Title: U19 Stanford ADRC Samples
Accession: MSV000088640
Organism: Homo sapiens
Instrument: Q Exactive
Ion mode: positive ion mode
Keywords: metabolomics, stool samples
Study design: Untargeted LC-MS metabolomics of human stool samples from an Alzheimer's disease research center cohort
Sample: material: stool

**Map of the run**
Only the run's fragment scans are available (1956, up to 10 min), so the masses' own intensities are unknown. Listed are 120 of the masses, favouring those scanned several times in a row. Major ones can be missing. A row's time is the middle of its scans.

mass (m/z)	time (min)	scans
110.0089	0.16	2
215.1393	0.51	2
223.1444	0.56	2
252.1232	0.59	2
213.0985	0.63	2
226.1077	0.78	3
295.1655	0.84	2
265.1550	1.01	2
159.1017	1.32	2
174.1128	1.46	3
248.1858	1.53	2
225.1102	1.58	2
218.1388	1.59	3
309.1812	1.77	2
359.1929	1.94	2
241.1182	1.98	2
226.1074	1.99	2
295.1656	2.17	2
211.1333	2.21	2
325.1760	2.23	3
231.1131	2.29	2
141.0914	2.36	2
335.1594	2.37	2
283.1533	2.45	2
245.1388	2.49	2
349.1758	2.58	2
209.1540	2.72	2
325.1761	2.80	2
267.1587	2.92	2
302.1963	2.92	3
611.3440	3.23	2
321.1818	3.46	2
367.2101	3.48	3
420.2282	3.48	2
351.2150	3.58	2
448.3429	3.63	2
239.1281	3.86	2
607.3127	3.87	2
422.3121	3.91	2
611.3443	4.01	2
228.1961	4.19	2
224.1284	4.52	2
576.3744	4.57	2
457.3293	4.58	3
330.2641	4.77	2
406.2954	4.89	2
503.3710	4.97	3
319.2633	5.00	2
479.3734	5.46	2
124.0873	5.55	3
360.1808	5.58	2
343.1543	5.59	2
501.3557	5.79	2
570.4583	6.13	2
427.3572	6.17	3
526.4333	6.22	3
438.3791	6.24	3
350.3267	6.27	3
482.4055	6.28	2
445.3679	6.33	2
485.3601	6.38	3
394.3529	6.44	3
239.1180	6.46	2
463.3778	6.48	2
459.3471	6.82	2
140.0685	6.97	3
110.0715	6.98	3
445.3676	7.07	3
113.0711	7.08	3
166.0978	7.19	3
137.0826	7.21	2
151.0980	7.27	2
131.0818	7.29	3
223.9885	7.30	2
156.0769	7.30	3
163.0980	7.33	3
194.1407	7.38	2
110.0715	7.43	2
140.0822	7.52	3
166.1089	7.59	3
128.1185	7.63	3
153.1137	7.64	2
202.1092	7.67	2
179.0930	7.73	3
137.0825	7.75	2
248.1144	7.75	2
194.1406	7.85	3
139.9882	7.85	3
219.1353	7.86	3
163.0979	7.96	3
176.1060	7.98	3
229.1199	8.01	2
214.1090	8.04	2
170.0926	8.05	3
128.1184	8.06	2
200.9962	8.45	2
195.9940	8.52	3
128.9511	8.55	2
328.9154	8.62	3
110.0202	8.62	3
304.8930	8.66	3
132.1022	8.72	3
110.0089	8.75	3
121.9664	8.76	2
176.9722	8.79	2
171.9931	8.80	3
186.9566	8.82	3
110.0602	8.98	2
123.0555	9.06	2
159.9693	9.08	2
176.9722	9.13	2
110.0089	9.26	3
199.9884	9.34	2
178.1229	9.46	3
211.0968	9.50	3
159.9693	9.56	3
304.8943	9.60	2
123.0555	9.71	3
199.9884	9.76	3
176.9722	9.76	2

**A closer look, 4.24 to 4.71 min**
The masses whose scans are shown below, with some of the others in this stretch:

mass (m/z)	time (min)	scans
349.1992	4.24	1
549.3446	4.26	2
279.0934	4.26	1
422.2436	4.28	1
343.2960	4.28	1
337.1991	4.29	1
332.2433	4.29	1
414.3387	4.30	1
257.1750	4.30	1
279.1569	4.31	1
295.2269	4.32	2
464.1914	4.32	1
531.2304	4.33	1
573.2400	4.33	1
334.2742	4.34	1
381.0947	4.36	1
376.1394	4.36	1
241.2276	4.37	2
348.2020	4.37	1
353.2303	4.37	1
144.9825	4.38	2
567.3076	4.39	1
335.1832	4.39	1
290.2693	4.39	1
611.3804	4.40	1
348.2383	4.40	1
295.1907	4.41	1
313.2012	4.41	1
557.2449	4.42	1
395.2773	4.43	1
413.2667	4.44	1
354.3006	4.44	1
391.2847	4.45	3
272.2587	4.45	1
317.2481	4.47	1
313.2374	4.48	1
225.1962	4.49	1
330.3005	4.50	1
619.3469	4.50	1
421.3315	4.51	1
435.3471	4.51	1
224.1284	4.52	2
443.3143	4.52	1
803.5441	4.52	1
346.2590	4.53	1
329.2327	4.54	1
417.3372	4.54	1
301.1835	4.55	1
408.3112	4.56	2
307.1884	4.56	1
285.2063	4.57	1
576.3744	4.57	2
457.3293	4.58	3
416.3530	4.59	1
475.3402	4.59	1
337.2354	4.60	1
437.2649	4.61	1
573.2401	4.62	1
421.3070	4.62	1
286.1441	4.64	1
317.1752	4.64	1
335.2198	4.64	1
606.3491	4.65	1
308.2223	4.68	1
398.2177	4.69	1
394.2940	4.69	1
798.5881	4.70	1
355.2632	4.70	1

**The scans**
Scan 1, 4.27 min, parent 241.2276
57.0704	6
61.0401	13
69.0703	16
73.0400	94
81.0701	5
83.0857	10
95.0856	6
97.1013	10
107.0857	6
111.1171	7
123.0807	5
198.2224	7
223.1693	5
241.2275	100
C14H29N2O+; most likely C14H28N2O as [M+H]+. No structure assigned. Estimated probability 0.86.
Candidates for C14H28N2O [M+H]+, with the chance of each:
4-undecylimidazolidin-2-one, CCCCCCCCCCCC1CNC(=O)N1, p=8%
5,5-dipentyl-1,3-diazinan-2-one, CCCCCC1(CCCCC)CNC(=O)NC1, p=7%
4,5,6-tri(propan-2-yl)-1,3-diazepan-2-one, CC(C)C1CNC(=O)NC(C(C)C)C1C(C)C, p=4%
CCCCCC1(CCCCC)CCNC(=O)N1 (in silico), p=3%
something else, p=78%
Fragment ions:
57.0704 = C4H9+ (C10H20N2O lost)
69.0703 = C5H9+ (C9H20N2O lost)
73.0400 = C2H5N2O+ (C12H24 lost)
81.0701 = C6H9+ (C8H20N2O lost)
83.0857 = C6H11+ (C8H18N2O lost)
95.0856 = C7H11+ (C7H18N2O lost)
97.1013 = C7H13+ (C7H16N2O lost)
107.0857 = C8H11+
111.1171 = C8H15+ (C6H14N2O lost)
123.0807 = C8H11O+
198.2224 = C13H28N+ (HNCO lost)
241.2275 = C14H29N2O+ precursor

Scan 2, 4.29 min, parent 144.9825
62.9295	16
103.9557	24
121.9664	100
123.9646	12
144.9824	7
Reads as inorganic or metal-containing ion. Estimated probability 0.80.

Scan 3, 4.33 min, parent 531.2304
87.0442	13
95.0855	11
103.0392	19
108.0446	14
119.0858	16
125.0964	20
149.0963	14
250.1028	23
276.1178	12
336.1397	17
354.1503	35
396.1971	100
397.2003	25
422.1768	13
Low-mass fragments fit 149.0963 C10H13O+, 125.0964 C8H13O+, 119.0858 C9H11+, 108.0446 C6H6NO+, 103.0392 C4H7O3+, 95.0855 C7H11+, 87.0442 C4H7O2+. Formula: undetermined. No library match.

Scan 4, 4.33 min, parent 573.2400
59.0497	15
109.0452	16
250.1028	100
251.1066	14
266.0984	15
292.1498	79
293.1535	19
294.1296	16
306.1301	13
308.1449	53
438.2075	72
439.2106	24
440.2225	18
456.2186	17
C33H34FN2O6+; most likely C33H33FN2O6 as [M+H]+. No structure assigned. Estimated probability 0.83.
Fragment ions:
59.0497 = C3H7O+
109.0452 = C7H6F+
250.1028 = C17H13FN+
266.0984 = C17H13FNO+
292.1498 = C20H19FN+
294.1296 = C19H17FNO+
306.1301 = C20H17FNO+

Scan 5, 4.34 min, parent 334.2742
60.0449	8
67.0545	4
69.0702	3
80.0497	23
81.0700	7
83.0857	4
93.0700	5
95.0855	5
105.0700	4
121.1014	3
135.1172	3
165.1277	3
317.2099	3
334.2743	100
The ion is C21H36NO2+. Estimated probability 1.00.
Fragment ions:
60.0449 = C2H6NO+
67.0545 = C5H7+
69.0702 = C5H9+
80.0497 = C5H6N+
81.0700 = C6H9+
83.0857 = C6H11+
93.0700 = C7H9+
95.0855 = C7H11+
105.0700 = C8H9+
121.1014 = C9H13+
135.1172 = C10H15+ (C11H21NO2 lost)
165.1277 = C11H17O+ (C10H19NO lost)
334.2743 = C21H36NO2+ precursor

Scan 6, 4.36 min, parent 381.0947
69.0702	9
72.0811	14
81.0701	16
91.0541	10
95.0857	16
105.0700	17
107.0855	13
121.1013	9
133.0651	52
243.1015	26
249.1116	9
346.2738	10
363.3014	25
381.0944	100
Low-mass fragments fit 121.1013 C9H13+, 107.0855 C8H11+, 105.0700 C8H9+, 95.0857 C7H11+, 91.0541 C7H7+, 81.0701 C6H9+, 72.0811 C4H10N+, 69.0702 C5H9+. Formula: undetermined. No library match.

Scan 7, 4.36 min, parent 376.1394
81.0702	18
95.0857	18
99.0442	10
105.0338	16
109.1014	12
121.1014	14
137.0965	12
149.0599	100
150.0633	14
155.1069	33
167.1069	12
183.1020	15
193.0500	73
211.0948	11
C19H22NO7+; most likely C19H18O7 as [M+NH4]+. No structure assigned. Estimated probability 0.96. Class: Benzene and substituted derivatives.
Fragment ions:
81.0702 = C6H9+
95.0857 = C7H11+
99.0442 = C5H7O2+
105.0338 = C7H5O+
109.1014 = C8H13+
121.1014 = C9H13+
137.0965 = C9H13O+
149.0599 = C9H9O2+
155.1069 = C9H15O2+
167.1069 = C10H15O2+
183.1020 = C10H15O3+ (C9H7NO4 lost)
193.0500 = C10H9O4+ (C9H13NO3 lost)

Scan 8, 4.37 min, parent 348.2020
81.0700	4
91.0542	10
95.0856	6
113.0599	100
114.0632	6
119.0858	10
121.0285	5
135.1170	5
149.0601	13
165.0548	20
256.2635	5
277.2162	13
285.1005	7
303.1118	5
Likely Tetraethylene glycol dimethacrylate, C=C(C)C(=O)OCCOCCOCCOCCOC(=O)C(=C)C (C16H26O7, [M+NH4]+). Estimated probability 0.70.
Candidates for C16H26O7 [M+NH4]+, with the chance of each:
Tetraethylene glycol dimethacrylate, C=C(C)C(=O)OCCOCCOCCOCCOC(=O)C(=C)C, p=70%
something else, p=30%
Fragment ions:
81.0700 = C6H9+
91.0542 = C7H7+
95.0856 = C7H11+
113.0599 = C6H9O2+
119.0858 = C9H11+
121.0285 = C7H5O2+
135.1170 = C10H15+
149.0601 = C9H9O2+
165.0548 = C9H9O3+

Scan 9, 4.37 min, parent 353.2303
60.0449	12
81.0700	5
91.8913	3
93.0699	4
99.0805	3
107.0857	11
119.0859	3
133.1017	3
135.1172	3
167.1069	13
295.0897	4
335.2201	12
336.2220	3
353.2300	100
Tentative composition C18H34NaO5+. This scan alone may not settle the call. Estimated probability 0.75.
Fragment ions:
81.0700 = C6H9+
93.0699 = C7H9+
99.0805 = C6H11O+
107.0857 = C8H11+
119.0859 = C9H11+
133.1017 = C10H13+
135.1172 = C10H15+
167.1069 = C10H15O2+
335.2201 = C18H32NaO4+ (H2O lost)
353.2300 = C18H34NaO5+ precursor

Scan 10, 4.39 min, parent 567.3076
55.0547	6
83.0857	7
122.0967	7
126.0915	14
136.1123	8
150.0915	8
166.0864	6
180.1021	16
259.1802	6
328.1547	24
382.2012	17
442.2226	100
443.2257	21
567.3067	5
Low-mass fragments fit 150.0915 C9H12NO+, 136.1123 C9H14N+, 126.0915 C7H12NO+, 122.0967 C8H12N+, 83.0857 C6H11+, 55.0547 C4H7+. Candidate ion formulas, none certain: C32H43N2O7+, score 0.26. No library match.

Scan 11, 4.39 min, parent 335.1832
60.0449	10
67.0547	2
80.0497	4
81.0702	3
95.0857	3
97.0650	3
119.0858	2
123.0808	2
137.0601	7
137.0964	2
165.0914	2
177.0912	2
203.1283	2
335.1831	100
Tentative composition C17H28NaO5+. This scan alone may not settle the call. Estimated probability 0.81.
Fragment ions:
67.0547 = C5H7+
81.0702 = C6H9+
95.0857 = C7H11+
97.0650 = C6H9O+
119.0858 = C9H11+
123.0808 = C8H11O+
137.0601 = C8H9O2+ (C9H19NaO3 lost)
137.0964 = C9H13O+ (C8H15NaO4 lost)
165.0914 = C10H13O2+ (C7H15NaO3 lost)
177.0912 = C11H13O2+
203.1283 = C10H19O4+ (C7H9NaO lost)
335.1831 = C17H28NaO5+ precursor

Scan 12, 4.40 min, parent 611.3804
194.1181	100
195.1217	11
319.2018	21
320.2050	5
Candidate ion formulas, none certain: C34H51N4O6+, score 0.08. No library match.

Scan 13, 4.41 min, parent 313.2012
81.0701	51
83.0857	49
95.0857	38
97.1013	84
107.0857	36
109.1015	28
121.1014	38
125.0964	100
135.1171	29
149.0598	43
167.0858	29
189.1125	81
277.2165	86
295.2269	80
Tentative composition C17H29O5+. Estimated probability 0.88.
Fragment ions:
81.0701 = C6H9+
83.0857 = C6H11+
95.0857 = C7H11+
97.1013 = C7H13+
107.0857 = C8H11+
109.1015 = C8H13+
121.1014 = C9H13+ (C8H16O5 lost)
125.0964 = C8H13O+ (C9H16O4 lost)
135.1171 = C10H15+ (C7H14O5 lost)
149.0598 = C9H9O2+
167.0858 = C13H11+
189.1125 = C9H17O4+ (C8H12O lost)

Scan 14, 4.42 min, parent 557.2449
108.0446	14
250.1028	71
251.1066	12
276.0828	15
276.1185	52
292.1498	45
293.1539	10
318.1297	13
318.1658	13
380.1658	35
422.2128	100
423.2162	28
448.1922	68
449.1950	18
C33H34FN2O5+; most likely C33H33FN2O5 as [M+H]+. No structure assigned. Estimated probability 0.98. Class: Pyrroles.
Candidates for C33H33FN2O5 [M+H]+, with the chance of each:
O-Hydroxyatorvastatin lactone, CC(C)c1c(C(=O)Nc2ccccc2O)c(-c2ccccc2)c(-c2ccc(F)cc2)n1CCC1CC(O)CC(=O)O1, p=14%
P-Hydroxyatorvastatin lactone, CC(C)c1c(C(=O)Nc2ccc(O)cc2)c(-c2ccccc2)c(-c2ccc(F)cc2)n1CCC1CC(O)CC(=O)O1, p=13%
CC(C)c1c(C(=O)Nc2ccc(O)cc2)c(-c2ccccc2)c(-c2ccc(F)cc2)n1CCC(O)CC=CC(=O)O (in silico), p=6%
something else, p=67%
Fragment ions:
108.0446 = C6H6NO+
250.1028 = C17H13FN+
276.0828 = C18H11FNO+
276.1185 = C19H15FN+
292.1498 = C20H19FN+
318.1297 = C21H17FNO+
318.1658 = C22H21FN+

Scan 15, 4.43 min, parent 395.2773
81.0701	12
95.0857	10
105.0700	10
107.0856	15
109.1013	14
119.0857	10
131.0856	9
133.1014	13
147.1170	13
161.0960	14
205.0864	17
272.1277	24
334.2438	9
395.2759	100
Low-mass fragments fit 147.1170 C11H15+, 133.1014 C10H13+, 131.0856 C10H11+, 119.0857 C9H11+, 109.1013 C8H13+, 107.0856 C8H11+, 105.0700 C8H9+, 95.0857 C7H11+, 81.0701 C6H9+. Formula: undetermined. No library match.

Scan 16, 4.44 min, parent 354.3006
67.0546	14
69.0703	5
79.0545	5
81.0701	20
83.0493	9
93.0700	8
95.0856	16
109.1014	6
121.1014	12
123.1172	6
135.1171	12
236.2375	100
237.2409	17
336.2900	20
C21H40NO3+; most likely C21H39NO3 as [M+H]+. No structure assigned. Estimated probability 0.90.
Fragment ions:
67.0546 = C5H7+
69.0703 = C5H9+
79.0545 = C6H7+
81.0701 = C6H9+
83.0493 = C5H7O+
93.0700 = C7H9+
95.0856 = C7H11+
109.1014 = C8H13+
121.1014 = C9H13+
123.1172 = C9H15+
135.1171 = C10H15+
236.2375 = C16H30N+ (C5H10O3 lost)
336.2900 = C21H38NO2+ (H2O lost)

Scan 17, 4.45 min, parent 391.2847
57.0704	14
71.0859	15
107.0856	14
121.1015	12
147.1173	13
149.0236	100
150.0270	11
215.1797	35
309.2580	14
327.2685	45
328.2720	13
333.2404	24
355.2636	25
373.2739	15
The ion is C24H39O4+. Estimated probability 1.00. Class: Steroids and steroid derivatives.
Fragment ions:
57.0704 = C4H9+
71.0859 = C5H11+
107.0856 = C8H11+
121.1015 = C9H13+
147.1173 = C11H15+
149.0236 = C8H5O3+
215.1797 = C16H23+ (C8H16O4 lost)
309.2580 = C23H33+
327.2685 = C23H35O+ (CH2O2 + H2O lost)
355.2636 = C24H35O2+ (2 H2O lost)
373.2739 = C24H37O3+ (H2O lost)

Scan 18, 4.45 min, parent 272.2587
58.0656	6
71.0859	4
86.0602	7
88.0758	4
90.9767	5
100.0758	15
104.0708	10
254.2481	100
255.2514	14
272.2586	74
C16H34NO2+; most likely C16H33NO2 as [M+H]+. No structure assigned. Estimated probability 0.77.
Candidates for C16H33NO2 [M+H]+, with the chance of each:
CCCCCCCCCCCCN1CCOC(O)C1 (in silico), p=11%
something else, p=89%
Fragment ions:
58.0656 = C3H8N+
71.0859 = C5H11+
86.0602 = C4H8NO+ (C12H26O lost)
88.0758 = C4H10NO+ (C12H24O lost)
100.0758 = C5H10NO+ (C11H24O lost)
104.0708 = C4H10NO2+ (C12H24 lost)
254.2481 = C16H32NO+ (H2O lost)
272.2586 = C16H34NO2+ precursor

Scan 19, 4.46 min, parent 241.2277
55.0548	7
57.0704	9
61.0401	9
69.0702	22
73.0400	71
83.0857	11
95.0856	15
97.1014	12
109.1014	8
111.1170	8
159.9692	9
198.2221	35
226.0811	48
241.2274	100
C14H29N2O+; most likely C14H28N2O as [M+H]+. No structure assigned. Estimated probability 0.86.
Candidates for C14H28N2O [M+H]+, with the chance of each:
5,5-dipentyl-1,3-diazinan-2-one, CCCCCC1(CCCCC)CNC(=O)NC1, p=8%
4-undecylimidazolidin-2-one, CCCCCCCCCCCC1CNC(=O)N1, p=8%
something else, p=84%
Fragment ions:
55.0548 = C4H7+ (C10H22N2O lost)
57.0704 = C4H9+ (C10H20N2O lost)
69.0702 = C5H9+ (C9H20N2O lost)
73.0400 = C2H5N2O+ (C12H24 lost)
83.0857 = C6H11+ (C8H18N2O lost)
95.0856 = C7H11+ (C7H18N2O lost)
97.1014 = C7H13+ (C7H16N2O lost)
109.1014 = C8H13+ (C6H16N2O lost)
111.1170 = C8H15+ (C6H14N2O lost)
198.2221 = C13H28N+ (HNCO lost)
241.2274 = C14H29N2O+ precursor

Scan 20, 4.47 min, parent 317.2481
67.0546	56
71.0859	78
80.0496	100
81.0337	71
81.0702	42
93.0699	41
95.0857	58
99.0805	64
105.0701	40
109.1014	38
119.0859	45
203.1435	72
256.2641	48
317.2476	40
The ion is C21H33O2+. Estimated probability 0.99.
Fragment ions:
67.0546 = C5H7+
71.0859 = C5H11+
81.0337 = C5H5O+
81.0702 = C6H9+
93.0699 = C7H9+
95.0857 = C7H11+
99.0805 = C6H11O+
105.0701 = C8H9+
109.1014 = C8H13+
119.0859 = C9H11+ (C12H22O2 lost)
203.1435 = C14H19O+ (C7H14O lost)
317.2476 = C21H33O2+ precursor

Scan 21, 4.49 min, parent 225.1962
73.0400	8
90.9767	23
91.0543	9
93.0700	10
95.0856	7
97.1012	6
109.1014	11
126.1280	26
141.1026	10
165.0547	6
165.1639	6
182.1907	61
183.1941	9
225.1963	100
Tentative composition C13H25N2O+. This spectrum alone may not be enough to confirm it. Estimated probability 0.77.
Fragment ions:
73.0400 = C2H5N2O+ (C11H20 lost)
91.0543 = C7H7+
93.0700 = C7H9+ (C6H16N2O lost)
95.0856 = C7H11+ (C6H14N2O lost)
97.1012 = C7H13+ (C6H12N2O lost)
109.1014 = C8H13+ (C5H12N2O lost)
126.1280 = C8H16N+ (C5H9NO lost)
141.1026 = C7H13N2O+ (C6H12 lost)
165.1639 = C12H21+ (CH4N2O lost)
182.1907 = C12H24N+ (HNCO lost)
225.1963 = C13H25N2O+ precursor

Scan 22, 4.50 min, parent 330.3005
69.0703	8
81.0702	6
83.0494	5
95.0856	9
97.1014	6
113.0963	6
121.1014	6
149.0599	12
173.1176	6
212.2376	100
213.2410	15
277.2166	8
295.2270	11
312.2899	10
C19H40NO3+; most likely C19H39NO3 as [M+H]+. No structure assigned. Estimated probability 0.77.
Fragment ions:
69.0703 = C5H9+
81.0702 = C6H9+
83.0494 = C5H7O+
95.0856 = C7H11+
97.1014 = C7H13+
113.0963 = C7H13O+
121.1014 = C9H13+
173.1176 = C9H17O3+ (C10H23N lost)
212.2376 = C14H30N+ (C5H10O3 lost)
312.2899 = C19H38NO2+ (H2O lost)

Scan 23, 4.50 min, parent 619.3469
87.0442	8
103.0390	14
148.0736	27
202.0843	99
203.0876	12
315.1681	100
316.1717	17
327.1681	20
Likely Stercobilinogen, CCC1C(=O)NC(Cc2[nH]c(Cc3[nH]c(CC4NC(=O)C(C)C4CC)c(C)c3CCC(=O)O)c(CCC(=O)O)c2C)C1C (C33H48N4O6, [M+Na]+). Estimated probability 0.76.
Candidates for C33H48N4O6 [M+Na]+, with the chance of each:
Stercobilinogen, CCC1C(=O)NC(Cc2[nH]c(Cc3[nH]c(CC4NC(=O)C(C)C4CC)c(C)c3CCC(=O)O)c(CCC(=O)O)c2C)C1C, p=76%
something else, p=24%
Fragment ions:
87.0442 = C4H7O2+
103.0390 = C4H7O3+
148.0736 = C7H11NNaO+
202.0843 = C10H13NNaO2+
315.1681 = C16H24N2NaO3+
327.1681 = C17H24N2NaO3+

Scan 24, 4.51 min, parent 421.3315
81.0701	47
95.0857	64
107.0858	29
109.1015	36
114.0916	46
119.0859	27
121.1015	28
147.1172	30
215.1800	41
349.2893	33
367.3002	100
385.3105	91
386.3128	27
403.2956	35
The ion is C26H45O4+. Estimated probability 1.00. Class: Steroids and steroid derivatives.
Fragment ions:
81.0701 = C6H9+
95.0857 = C7H11+
107.0858 = C8H11+
109.1015 = C8H13+
119.0859 = C9H11+
121.1015 = C9H13+
147.1172 = C11H15+
215.1800 = C16H23+
349.2893 = C26H37+
367.3002 = C26H39O+ (3 H2O lost)
385.3105 = C26H41O2+ (2 H2O lost)

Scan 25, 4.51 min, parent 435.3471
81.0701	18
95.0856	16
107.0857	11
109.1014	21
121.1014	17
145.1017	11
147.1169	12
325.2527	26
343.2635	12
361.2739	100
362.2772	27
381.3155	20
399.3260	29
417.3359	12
The ion is C27H47O4+. Estimated probability 1.00.
Fragment ions:
81.0701 = C6H9+
95.0856 = C7H11+
107.0857 = C8H11+
109.1014 = C8H13+
121.1014 = C9H13+
145.1017 = C11H13+
147.1169 = C11H15+
361.2739 = C23H37O3+ (C4H10O lost)
381.3155 = C27H41O+ (3 H2O lost)
399.3260 = C27H43O2+ (2 H2O lost)
417.3359 = C27H45O3+ (H2O lost)

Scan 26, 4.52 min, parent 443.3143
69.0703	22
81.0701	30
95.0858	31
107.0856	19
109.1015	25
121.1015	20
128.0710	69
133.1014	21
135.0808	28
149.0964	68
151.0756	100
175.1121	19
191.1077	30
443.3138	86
Tentative composition C26H44NaO4+. This ion alone may not settle the call. Estimated probability 0.79.
Fragment ions:
69.0703 = C5H9+
81.0701 = C6H9+
95.0858 = C7H11+
107.0856 = C8H11+
109.1015 = C8H13+
121.1015 = C9H13+
133.1014 = C10H13+
135.0808 = C9H11O+
149.0964 = C10H13O+
151.0756 = C9H11O2+
175.1121 = C12H15O+
191.1077 = C12H15O2+
443.3138 = C26H44NaO4+ precursor

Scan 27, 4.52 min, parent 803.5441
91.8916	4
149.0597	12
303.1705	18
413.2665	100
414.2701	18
Tentative composition C48H76NaO8+. Estimated probability 0.89.
Fragment ions:
149.0597 = C9H9O2+
413.2665 = C24H38NaO4+

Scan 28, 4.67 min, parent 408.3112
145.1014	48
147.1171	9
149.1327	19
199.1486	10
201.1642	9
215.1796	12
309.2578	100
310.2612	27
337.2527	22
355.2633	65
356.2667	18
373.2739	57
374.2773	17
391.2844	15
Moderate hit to 12-Ketolithocholic acid, OC(=O)CCC(C)C1CCC2C3CCC4CC(O)CCC4(C)C3CC(=O)C12C; C24H38O4 as [M+NH4]+. The formula is firmer than the structure. Class: Lipids and lipid-like molecules > Steroids and steroid derivatives.
Fragment ions:
145.1014 = C11H13+
147.1171 = C11H15+
149.1327 = C11H17+
199.1486 = C15H19+
201.1642 = C15H21+
215.1796 = C16H23+ (C8H19NO4 lost)
309.2578 = C23H33+
337.2527 = C24H33O+
355.2633 = C24H35O2+ (2 H2O + NH3 lost)
373.2739 = C24H37O3+ (H2O + NH3 lost)
391.2844 = C24H39O4+ (NH3 lost)

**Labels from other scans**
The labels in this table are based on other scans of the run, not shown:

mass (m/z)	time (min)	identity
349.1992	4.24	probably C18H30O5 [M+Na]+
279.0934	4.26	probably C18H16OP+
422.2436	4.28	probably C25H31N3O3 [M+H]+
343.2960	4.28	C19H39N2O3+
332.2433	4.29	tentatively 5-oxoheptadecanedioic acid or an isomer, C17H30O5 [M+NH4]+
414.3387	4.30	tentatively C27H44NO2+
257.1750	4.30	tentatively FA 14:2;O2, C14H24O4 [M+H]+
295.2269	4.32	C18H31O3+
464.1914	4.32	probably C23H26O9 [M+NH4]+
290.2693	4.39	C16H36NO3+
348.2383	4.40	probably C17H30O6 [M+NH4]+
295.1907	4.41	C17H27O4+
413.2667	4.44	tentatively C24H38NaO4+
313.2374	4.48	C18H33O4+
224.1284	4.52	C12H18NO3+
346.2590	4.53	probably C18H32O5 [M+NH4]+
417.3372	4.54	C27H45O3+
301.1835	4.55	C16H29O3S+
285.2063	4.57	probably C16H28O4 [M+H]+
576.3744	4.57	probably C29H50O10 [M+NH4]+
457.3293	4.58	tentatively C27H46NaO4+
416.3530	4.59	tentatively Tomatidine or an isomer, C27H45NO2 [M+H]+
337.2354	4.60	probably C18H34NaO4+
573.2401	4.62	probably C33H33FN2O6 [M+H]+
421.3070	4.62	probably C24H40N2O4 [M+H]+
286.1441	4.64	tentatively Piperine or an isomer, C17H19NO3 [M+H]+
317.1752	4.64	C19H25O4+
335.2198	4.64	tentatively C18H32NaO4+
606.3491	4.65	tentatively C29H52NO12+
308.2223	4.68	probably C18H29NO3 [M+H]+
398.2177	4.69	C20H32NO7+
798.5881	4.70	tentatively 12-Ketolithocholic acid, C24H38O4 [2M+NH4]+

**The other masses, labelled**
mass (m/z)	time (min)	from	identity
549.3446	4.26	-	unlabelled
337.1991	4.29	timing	probably [M+Na]+ of the molecule that gives 332.2433 (tentatively 5-oxoheptadecanedioic acid or an isomer)
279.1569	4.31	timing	probably [M+Na]+ of the molecule that gives 257.1750 (tentatively FA 14:2;O2)
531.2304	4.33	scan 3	unlabelled
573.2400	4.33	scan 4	probably C33H33FN2O6 [M+H]+
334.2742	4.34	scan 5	C21H36NO2+
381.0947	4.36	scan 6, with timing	probably [M+Na]+ of the molecule that gives 376.1394 (C19H18O7)
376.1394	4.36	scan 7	probably C19H18O7 [M+NH4]+
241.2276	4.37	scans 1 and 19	probably C14H28N2O [M+H]+
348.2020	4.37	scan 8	likely Tetraethylene glycol dimethacrylate, C16H26O7 [M+NH4]+, usually a lab contaminant
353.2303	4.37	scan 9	tentatively C18H34NaO5+
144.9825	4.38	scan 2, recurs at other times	probably an inorganic or metal-containing ion (perhaps background, or a peak's tail)
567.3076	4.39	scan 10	unlabelled
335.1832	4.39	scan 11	tentatively C17H28NaO5+
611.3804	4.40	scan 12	unlabelled
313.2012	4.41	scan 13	tentatively C17H29O5+
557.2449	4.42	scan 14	probably C33H33FN2O5 [M+H]+
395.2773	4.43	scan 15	unlabelled
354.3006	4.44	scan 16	probably C21H39NO3 [M+H]+
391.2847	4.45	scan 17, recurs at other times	C24H39O4+ (perhaps background, or a peak's tail)
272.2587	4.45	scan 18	probably C16H33NO2 [M+H]+
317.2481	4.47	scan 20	C21H33O2+
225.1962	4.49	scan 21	tentatively C13H25N2O+
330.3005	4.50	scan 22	probably C19H39NO3 [M+H]+
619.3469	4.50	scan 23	likely Stercobilinogen, C33H48N4O6 [M+Na]+
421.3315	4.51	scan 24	C26H45O4+
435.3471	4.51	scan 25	C27H47O4+
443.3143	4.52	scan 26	tentatively C26H44NaO4+
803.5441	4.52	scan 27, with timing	probably [2M+Na]+ of the molecule that gives 408.3112 (tentatively 12-Ketolithocholic acid or an isomer)
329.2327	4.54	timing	probably [M+H]+ of the molecule that gives 346.2590 (C18H32O5)
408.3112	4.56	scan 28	tentatively 12-Ketolithocholic acid or an isomer, C24H38O4 [M+NH4]+
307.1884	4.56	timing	probably [M+Na]+ of the molecule that gives 285.2063 (C16H28O4)
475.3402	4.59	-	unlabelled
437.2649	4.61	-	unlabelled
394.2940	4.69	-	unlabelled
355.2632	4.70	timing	probably [M+H-2H2O]+ of the molecule that gives 798.5881 (tentatively 12-Ketolithocholic acid)

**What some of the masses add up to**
- At 4.29 min, 2 masses probably come from one molecule, tentatively 5-oxoheptadecanedioic acid or an isomer (C17H30O5): 332.2433 [M+NH4]+ and 337.1991 [M+Na]+.
- At 4.30 min, 2 masses probably come from one molecule, tentatively FA 14:2;O2 (C14H24O4): 257.1750 [M+H]+ and 279.1569 [M+Na]+.
- At 4.36 min, 2 masses probably come from one molecule, C19H18O7: 376.1394 [M+NH4]+ and 381.0947 [M+Na]+.
- At 4.53 min, 2 masses probably come from one molecule, C18H32O5: 346.2590 [M+NH4]+ and 329.2327 [M+H]+.
- At 4.56 min, 2 masses probably come from one molecule, tentatively 12-Ketolithocholic acid or an isomer (C24H38O4): 408.3112 [M+NH4]+ and 803.5441 [2M+Na]+.
- At 4.57 min, 2 masses probably come from one molecule, C16H28O4: 285.2063 [M+H]+ and 307.1884 [M+Na]+.
- At 4.70 min, 2 masses probably come from one molecule, tentatively 12-Ketolithocholic acid (C24H38O4): 798.5881 [2M+NH4]+ and 355.2632 [M+H-2H2O]+.